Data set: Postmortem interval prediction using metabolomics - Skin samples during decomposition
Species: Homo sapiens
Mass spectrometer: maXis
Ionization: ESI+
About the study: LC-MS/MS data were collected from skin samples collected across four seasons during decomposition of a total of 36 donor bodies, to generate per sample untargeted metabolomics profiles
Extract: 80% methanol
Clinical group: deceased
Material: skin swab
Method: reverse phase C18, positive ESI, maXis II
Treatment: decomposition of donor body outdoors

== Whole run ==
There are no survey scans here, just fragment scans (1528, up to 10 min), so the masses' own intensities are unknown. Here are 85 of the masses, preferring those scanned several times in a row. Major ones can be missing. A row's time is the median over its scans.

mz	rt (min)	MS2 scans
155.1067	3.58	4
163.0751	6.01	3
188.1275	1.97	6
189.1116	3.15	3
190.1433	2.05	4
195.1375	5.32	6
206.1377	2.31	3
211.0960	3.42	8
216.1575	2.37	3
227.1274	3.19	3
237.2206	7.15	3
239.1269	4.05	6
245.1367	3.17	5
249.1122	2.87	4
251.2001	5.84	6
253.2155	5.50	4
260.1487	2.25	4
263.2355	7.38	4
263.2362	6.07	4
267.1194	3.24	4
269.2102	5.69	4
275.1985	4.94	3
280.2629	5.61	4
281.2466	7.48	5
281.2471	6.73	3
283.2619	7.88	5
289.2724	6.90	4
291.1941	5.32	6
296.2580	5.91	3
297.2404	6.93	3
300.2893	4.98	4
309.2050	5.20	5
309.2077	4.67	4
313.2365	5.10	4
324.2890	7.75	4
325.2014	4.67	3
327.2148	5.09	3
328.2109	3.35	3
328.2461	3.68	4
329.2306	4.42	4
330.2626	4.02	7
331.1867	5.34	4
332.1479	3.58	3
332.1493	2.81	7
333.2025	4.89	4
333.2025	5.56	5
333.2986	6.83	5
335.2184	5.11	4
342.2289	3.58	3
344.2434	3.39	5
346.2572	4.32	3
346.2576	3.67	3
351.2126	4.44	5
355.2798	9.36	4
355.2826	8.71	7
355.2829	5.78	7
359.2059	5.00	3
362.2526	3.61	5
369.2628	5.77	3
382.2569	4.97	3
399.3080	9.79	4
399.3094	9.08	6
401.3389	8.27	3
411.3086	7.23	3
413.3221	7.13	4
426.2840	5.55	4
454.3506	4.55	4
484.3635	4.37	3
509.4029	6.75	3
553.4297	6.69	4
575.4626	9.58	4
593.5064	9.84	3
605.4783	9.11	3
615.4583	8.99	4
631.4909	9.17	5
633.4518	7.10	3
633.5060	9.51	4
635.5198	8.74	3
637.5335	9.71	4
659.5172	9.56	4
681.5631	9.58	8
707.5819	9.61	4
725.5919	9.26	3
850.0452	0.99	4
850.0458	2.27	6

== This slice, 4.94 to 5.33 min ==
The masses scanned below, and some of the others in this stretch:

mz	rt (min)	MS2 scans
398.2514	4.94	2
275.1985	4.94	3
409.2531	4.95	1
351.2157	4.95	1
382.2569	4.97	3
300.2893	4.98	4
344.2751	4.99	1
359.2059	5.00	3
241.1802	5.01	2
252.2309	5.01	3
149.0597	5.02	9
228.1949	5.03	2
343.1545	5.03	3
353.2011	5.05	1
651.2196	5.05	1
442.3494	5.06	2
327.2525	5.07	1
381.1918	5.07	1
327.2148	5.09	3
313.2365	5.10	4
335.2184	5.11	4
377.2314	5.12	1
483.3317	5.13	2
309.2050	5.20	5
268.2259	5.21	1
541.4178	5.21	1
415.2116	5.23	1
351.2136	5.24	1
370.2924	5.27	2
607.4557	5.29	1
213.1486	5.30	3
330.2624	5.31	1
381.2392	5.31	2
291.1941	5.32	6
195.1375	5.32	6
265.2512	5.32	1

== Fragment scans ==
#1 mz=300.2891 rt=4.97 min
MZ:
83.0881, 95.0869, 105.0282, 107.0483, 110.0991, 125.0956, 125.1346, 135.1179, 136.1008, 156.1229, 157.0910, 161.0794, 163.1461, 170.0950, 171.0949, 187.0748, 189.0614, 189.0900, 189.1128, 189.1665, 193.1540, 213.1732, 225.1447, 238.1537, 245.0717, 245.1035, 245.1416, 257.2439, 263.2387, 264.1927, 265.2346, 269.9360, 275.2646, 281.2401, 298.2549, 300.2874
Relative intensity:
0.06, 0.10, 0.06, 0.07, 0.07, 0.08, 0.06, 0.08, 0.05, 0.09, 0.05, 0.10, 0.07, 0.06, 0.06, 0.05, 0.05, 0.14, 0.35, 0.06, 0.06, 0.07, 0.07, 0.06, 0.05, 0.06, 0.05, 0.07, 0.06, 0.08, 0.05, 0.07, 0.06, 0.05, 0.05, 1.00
Fragments: 135.1179 C10H15+, 125.0956 C8H13O+, 95.0869 C7H11+. Ion formula probably C18H38NO2+.

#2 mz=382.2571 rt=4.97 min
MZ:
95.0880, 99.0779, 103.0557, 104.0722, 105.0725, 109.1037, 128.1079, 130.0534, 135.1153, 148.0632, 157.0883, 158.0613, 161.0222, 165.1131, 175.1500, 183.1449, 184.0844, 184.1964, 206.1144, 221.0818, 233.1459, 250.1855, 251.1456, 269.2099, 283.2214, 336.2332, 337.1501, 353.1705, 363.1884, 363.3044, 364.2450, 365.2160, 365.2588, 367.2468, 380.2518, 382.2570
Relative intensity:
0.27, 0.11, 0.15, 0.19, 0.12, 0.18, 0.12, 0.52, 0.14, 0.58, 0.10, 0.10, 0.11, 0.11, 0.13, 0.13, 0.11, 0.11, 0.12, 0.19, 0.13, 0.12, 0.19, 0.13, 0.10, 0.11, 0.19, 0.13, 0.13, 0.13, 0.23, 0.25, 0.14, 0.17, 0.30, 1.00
Losses from the precursor: H2O to 364.2450. Fragments: 364.2450 C21H34NO4+, 104.0722 C4H10NO2+. Ion formula probably C21H36NO5+.

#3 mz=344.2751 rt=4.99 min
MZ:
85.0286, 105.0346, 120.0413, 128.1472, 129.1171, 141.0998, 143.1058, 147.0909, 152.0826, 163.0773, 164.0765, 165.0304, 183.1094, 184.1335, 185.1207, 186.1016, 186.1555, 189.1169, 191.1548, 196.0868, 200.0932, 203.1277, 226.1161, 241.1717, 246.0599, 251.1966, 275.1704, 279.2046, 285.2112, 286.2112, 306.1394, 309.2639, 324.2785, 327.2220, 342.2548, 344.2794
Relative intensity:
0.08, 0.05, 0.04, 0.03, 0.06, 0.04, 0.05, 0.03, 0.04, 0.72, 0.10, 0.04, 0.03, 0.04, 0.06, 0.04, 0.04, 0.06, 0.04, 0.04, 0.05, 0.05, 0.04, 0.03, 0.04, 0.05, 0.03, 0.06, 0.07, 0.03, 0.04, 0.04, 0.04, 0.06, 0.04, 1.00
Ion formula probably C19H38NO4+. The call may need more than this one scan.

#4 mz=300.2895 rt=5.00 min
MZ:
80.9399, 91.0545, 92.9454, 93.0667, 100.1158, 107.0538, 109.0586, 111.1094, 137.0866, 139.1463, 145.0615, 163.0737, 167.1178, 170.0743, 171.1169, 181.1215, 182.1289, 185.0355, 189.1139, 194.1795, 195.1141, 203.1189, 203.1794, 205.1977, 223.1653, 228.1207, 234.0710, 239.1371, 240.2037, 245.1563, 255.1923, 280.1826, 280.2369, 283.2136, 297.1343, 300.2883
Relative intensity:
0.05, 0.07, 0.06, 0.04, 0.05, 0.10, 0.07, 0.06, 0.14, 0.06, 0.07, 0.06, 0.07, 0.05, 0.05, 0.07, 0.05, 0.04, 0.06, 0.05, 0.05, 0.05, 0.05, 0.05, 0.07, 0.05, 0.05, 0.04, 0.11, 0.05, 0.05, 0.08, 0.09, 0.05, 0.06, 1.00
Ion formula probably C18H38NO2+. A better scan would help confirm this.

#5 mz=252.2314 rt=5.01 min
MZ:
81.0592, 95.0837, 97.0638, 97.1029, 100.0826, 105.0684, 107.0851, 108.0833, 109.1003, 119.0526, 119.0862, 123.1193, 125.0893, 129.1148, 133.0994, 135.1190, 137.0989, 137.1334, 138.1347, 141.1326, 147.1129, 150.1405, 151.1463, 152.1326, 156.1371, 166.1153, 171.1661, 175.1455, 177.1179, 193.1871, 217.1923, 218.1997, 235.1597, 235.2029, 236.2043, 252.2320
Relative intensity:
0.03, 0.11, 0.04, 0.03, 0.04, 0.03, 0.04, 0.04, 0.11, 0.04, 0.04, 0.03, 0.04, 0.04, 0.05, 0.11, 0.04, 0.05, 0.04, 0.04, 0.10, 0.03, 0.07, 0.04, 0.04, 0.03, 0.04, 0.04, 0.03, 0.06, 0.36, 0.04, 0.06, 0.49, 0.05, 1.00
Ion formula probably C16H30NO+. A better scan would help confirm this.

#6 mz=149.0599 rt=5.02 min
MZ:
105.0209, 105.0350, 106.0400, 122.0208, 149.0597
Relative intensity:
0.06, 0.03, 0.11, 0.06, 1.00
Ion formula probably C9H9O2+.
Chance of each structure for C9H8O2 [M+H]+: 4-methyl-2-benzofuran-5-ol, Cc1c(O)ccc2cocc12 0.18; 5-methoxybicyclo[4.1.0]hepta-1(6),2,4-triene-3-carbaldehyde, COc1cc(C=O)cc2c1C2 0.05; C=c1cccc(OC)c1=C=O 0.03; none of these 0.74

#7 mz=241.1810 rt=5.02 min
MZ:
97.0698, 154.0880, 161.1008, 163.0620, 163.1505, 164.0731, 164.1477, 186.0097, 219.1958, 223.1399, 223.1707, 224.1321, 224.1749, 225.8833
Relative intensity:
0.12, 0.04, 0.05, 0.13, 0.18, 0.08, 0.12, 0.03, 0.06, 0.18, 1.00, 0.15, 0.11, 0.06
Losses from the precursor: H2O to 223.1707. Ion formula probably C14H25O3+. A better scan would help confirm this.

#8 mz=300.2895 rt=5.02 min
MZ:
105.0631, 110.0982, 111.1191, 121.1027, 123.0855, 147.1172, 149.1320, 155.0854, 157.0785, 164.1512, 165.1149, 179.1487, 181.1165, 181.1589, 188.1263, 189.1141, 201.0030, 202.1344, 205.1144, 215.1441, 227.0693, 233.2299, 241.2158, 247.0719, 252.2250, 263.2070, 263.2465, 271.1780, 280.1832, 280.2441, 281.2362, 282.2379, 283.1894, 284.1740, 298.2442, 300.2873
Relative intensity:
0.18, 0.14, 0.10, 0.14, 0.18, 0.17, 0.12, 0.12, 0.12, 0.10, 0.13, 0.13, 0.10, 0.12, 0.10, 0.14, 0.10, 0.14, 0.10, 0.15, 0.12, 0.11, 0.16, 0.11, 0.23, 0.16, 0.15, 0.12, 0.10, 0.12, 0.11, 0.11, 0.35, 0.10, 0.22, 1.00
Losses from the precursor: C3H9N to 241.2158. Assigned ions: 241.2158 C15H29O2+, 149.1320 C11H17+, 147.1172 C11H15+, 121.1027 C9H13+, 110.0982 C7H12N+. Ion formula probably C18H38NO2+. Much of the strong signal is not assigned to this ion.

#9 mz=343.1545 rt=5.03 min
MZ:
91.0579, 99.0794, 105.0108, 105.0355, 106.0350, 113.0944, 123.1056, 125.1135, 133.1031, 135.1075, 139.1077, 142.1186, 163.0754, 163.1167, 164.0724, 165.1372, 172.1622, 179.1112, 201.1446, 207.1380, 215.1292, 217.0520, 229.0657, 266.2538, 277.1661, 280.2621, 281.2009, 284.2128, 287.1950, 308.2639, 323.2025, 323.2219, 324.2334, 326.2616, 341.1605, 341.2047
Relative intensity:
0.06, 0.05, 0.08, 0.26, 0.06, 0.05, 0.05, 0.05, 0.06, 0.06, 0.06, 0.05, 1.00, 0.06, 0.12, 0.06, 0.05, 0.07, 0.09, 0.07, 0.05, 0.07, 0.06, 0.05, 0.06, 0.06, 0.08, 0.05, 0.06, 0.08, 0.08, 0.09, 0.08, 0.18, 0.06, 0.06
Assigned product ions: 207.1380 C13H19O2+, 163.0754 C10H11O2+. [M+H]+ of C20H22O5; probably Di(propylene glycol) dibenzoate, CC(COCC(C)OC(=O)c1ccccc1)OC(=O)c1ccccc1 or a near isomer.
Chance of each structure for C20H22O5 [M+H]+: Di(propylene glycol) dibenzoate, CC(COCC(C)OC(=O)c1ccccc1)OC(=O)c1ccccc1 0.43; 2-(2-benzoyloxypropoxy)propyl benzoate, CC(COC(=O)c1ccccc1)OCC(C)OC(=O)c1ccccc1 0.06; 3-(3-benzoyloxypropoxy)propyl benzoate, O=C(OCCCOCCCOC(=O)c1ccccc1)c1ccccc1 0.05; none of these 0.46

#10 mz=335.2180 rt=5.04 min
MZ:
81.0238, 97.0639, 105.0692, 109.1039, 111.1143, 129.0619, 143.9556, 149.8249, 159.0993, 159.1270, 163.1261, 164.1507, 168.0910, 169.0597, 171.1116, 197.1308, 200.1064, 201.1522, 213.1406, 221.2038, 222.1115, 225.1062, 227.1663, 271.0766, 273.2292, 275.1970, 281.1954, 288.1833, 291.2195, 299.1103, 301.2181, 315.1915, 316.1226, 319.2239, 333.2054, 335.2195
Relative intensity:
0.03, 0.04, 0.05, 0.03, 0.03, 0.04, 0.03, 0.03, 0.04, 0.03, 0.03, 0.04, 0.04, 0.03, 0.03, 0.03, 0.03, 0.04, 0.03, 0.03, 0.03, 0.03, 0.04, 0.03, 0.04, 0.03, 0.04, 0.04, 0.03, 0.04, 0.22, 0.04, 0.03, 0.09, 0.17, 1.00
Losses from the precursor: C2H4O2 to 275.1970. Ion formula probably C20H31O4+. A better scan would help confirm this.

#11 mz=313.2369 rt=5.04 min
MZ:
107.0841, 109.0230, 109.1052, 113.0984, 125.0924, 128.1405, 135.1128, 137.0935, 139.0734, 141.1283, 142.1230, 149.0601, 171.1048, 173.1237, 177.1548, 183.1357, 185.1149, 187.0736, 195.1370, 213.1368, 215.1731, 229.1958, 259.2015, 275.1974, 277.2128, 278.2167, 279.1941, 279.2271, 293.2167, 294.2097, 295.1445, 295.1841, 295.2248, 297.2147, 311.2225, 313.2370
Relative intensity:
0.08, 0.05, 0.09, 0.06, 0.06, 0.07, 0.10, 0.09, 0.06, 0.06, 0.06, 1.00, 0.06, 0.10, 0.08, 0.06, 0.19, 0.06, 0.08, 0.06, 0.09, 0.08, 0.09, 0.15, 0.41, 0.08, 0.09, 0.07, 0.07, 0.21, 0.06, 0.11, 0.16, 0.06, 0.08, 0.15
Ion formula C18H33O4+; adduct and structure open. A better scan would help confirm this.

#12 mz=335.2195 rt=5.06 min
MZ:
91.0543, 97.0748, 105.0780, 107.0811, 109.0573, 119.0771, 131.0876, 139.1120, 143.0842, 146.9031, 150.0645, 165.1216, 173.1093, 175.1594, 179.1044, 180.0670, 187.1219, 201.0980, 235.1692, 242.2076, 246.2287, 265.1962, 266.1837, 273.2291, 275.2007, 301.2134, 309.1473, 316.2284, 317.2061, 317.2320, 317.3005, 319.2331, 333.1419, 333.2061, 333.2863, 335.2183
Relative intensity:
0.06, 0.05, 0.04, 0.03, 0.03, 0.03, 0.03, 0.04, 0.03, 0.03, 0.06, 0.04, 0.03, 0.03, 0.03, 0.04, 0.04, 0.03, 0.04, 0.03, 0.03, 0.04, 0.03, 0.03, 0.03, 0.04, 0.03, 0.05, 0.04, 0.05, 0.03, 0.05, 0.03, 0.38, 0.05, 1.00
Ion formula probably C20H31O4+. A better scan would help confirm this.

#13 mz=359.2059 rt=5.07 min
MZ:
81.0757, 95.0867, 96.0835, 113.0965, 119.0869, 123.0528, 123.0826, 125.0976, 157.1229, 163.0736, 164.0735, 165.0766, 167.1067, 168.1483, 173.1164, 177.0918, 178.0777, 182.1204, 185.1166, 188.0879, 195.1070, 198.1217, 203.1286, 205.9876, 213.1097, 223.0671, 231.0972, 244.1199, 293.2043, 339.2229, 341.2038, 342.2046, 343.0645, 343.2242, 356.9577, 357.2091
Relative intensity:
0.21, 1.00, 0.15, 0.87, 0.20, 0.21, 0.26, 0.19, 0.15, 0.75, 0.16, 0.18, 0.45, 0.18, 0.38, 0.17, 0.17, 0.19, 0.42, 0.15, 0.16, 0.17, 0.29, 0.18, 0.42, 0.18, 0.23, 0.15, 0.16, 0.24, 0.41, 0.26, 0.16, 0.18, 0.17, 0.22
Fragments with one fitting formula: 125.0976 C8H13O+, 95.0867 C7H11+.

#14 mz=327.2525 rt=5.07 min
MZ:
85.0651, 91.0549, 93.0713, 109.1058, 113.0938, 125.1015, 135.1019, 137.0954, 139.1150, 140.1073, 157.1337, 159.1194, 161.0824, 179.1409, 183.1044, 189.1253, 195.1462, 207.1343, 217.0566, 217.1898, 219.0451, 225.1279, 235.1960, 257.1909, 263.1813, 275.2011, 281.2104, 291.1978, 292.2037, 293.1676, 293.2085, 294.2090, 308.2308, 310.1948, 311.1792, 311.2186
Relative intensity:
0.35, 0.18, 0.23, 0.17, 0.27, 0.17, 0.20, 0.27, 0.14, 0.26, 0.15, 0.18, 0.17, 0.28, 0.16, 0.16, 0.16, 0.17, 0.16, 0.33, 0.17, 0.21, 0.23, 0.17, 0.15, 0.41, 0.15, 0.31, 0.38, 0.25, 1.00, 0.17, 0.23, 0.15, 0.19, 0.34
Losses from the precursor: C2H6O to 281.2104. Ion formula probably C19H35O4+. A better scan would help confirm this. Much of the strong signal is not assigned to this ion.

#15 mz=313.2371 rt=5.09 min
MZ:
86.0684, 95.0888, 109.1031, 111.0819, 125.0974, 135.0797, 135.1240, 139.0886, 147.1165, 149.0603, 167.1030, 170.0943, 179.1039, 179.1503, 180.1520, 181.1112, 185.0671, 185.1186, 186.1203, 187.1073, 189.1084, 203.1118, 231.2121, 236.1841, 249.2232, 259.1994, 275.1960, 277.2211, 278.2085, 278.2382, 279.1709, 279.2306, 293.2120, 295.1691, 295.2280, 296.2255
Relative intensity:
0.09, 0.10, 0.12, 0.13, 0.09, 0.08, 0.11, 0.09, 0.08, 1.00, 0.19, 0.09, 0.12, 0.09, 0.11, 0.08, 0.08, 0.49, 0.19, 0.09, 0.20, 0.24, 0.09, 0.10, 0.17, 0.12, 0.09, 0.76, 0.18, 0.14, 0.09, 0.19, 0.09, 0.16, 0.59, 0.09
Losses from the precursor: H2O to 295.2280, CH2O2 + H2O to 249.2232. Fragment formulas: 295.2280 C18H31O3+, 249.2232 C17H29O+, 185.1186 C10H17O3+, 149.0603 C9H9O2+. Ion formula probably C18H33O4+.

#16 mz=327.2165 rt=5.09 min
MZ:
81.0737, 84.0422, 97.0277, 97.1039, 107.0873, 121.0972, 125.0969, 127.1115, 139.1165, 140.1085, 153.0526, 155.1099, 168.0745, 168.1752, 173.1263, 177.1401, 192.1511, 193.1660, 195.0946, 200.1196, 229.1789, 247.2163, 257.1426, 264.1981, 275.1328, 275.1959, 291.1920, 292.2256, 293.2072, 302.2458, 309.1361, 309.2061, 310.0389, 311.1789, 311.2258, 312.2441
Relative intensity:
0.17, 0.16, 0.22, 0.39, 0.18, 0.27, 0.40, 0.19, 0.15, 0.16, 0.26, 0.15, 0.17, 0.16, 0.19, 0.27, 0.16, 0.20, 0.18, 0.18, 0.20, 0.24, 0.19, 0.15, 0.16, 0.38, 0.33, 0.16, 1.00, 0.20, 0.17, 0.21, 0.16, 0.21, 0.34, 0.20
Losses from the precursor: H2O to 309.2061. Ion formula probably C18H31O5+. A better scan would help confirm this. Much of the strong signal is not assigned to this ion.

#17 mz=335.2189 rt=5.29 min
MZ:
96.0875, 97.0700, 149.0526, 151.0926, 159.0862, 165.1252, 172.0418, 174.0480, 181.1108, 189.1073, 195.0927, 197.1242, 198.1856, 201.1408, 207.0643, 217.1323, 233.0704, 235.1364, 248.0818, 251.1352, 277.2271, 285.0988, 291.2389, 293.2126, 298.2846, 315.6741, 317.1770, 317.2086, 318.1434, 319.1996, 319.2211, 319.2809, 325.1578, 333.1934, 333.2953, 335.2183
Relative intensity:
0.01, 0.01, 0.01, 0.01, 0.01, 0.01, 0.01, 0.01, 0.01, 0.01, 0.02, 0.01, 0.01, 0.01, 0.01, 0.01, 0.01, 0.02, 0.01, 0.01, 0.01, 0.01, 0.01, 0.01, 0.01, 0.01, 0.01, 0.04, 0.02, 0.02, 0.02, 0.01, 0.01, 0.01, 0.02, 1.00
Losses from the precursor: H2O to 317.2086. Ion formula probably C20H31O4+. A better scan would help confirm this.

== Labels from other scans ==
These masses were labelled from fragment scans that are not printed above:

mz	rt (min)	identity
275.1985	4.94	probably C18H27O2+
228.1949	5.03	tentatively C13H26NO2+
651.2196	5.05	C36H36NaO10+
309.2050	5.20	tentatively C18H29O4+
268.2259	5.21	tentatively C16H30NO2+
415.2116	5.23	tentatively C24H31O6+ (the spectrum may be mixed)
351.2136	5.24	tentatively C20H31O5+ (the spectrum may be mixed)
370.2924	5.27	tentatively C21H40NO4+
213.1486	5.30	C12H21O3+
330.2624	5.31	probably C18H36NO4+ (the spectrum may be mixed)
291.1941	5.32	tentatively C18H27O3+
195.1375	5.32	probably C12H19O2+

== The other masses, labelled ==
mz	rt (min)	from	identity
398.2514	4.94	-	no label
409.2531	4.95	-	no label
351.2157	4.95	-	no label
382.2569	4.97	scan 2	tentatively C21H36NO5+
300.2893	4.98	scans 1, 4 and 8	tentatively C18H38NO2+
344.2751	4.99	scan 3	tentatively C19H38NO4+
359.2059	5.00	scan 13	no label
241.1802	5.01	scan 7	tentatively C14H25O3+
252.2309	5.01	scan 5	tentatively C16H30NO+
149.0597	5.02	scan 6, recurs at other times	tentatively C9H9O2+ (perhaps background, or a peak's tail)
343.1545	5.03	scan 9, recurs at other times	likely Di(propylene glycol) dibenzoate or an isomer, C20H22O5 [M+H]+, usually a lab contaminant (perhaps background, or a peak's tail)
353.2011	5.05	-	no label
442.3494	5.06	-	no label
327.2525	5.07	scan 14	tentatively C19H35O4+ (the spectrum may be mixed)
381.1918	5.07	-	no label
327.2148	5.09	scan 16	tentatively C18H31O5+ (the spectrum may be mixed)
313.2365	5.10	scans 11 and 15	probably C18H33O4+
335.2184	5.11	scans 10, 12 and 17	tentatively C20H31O4+
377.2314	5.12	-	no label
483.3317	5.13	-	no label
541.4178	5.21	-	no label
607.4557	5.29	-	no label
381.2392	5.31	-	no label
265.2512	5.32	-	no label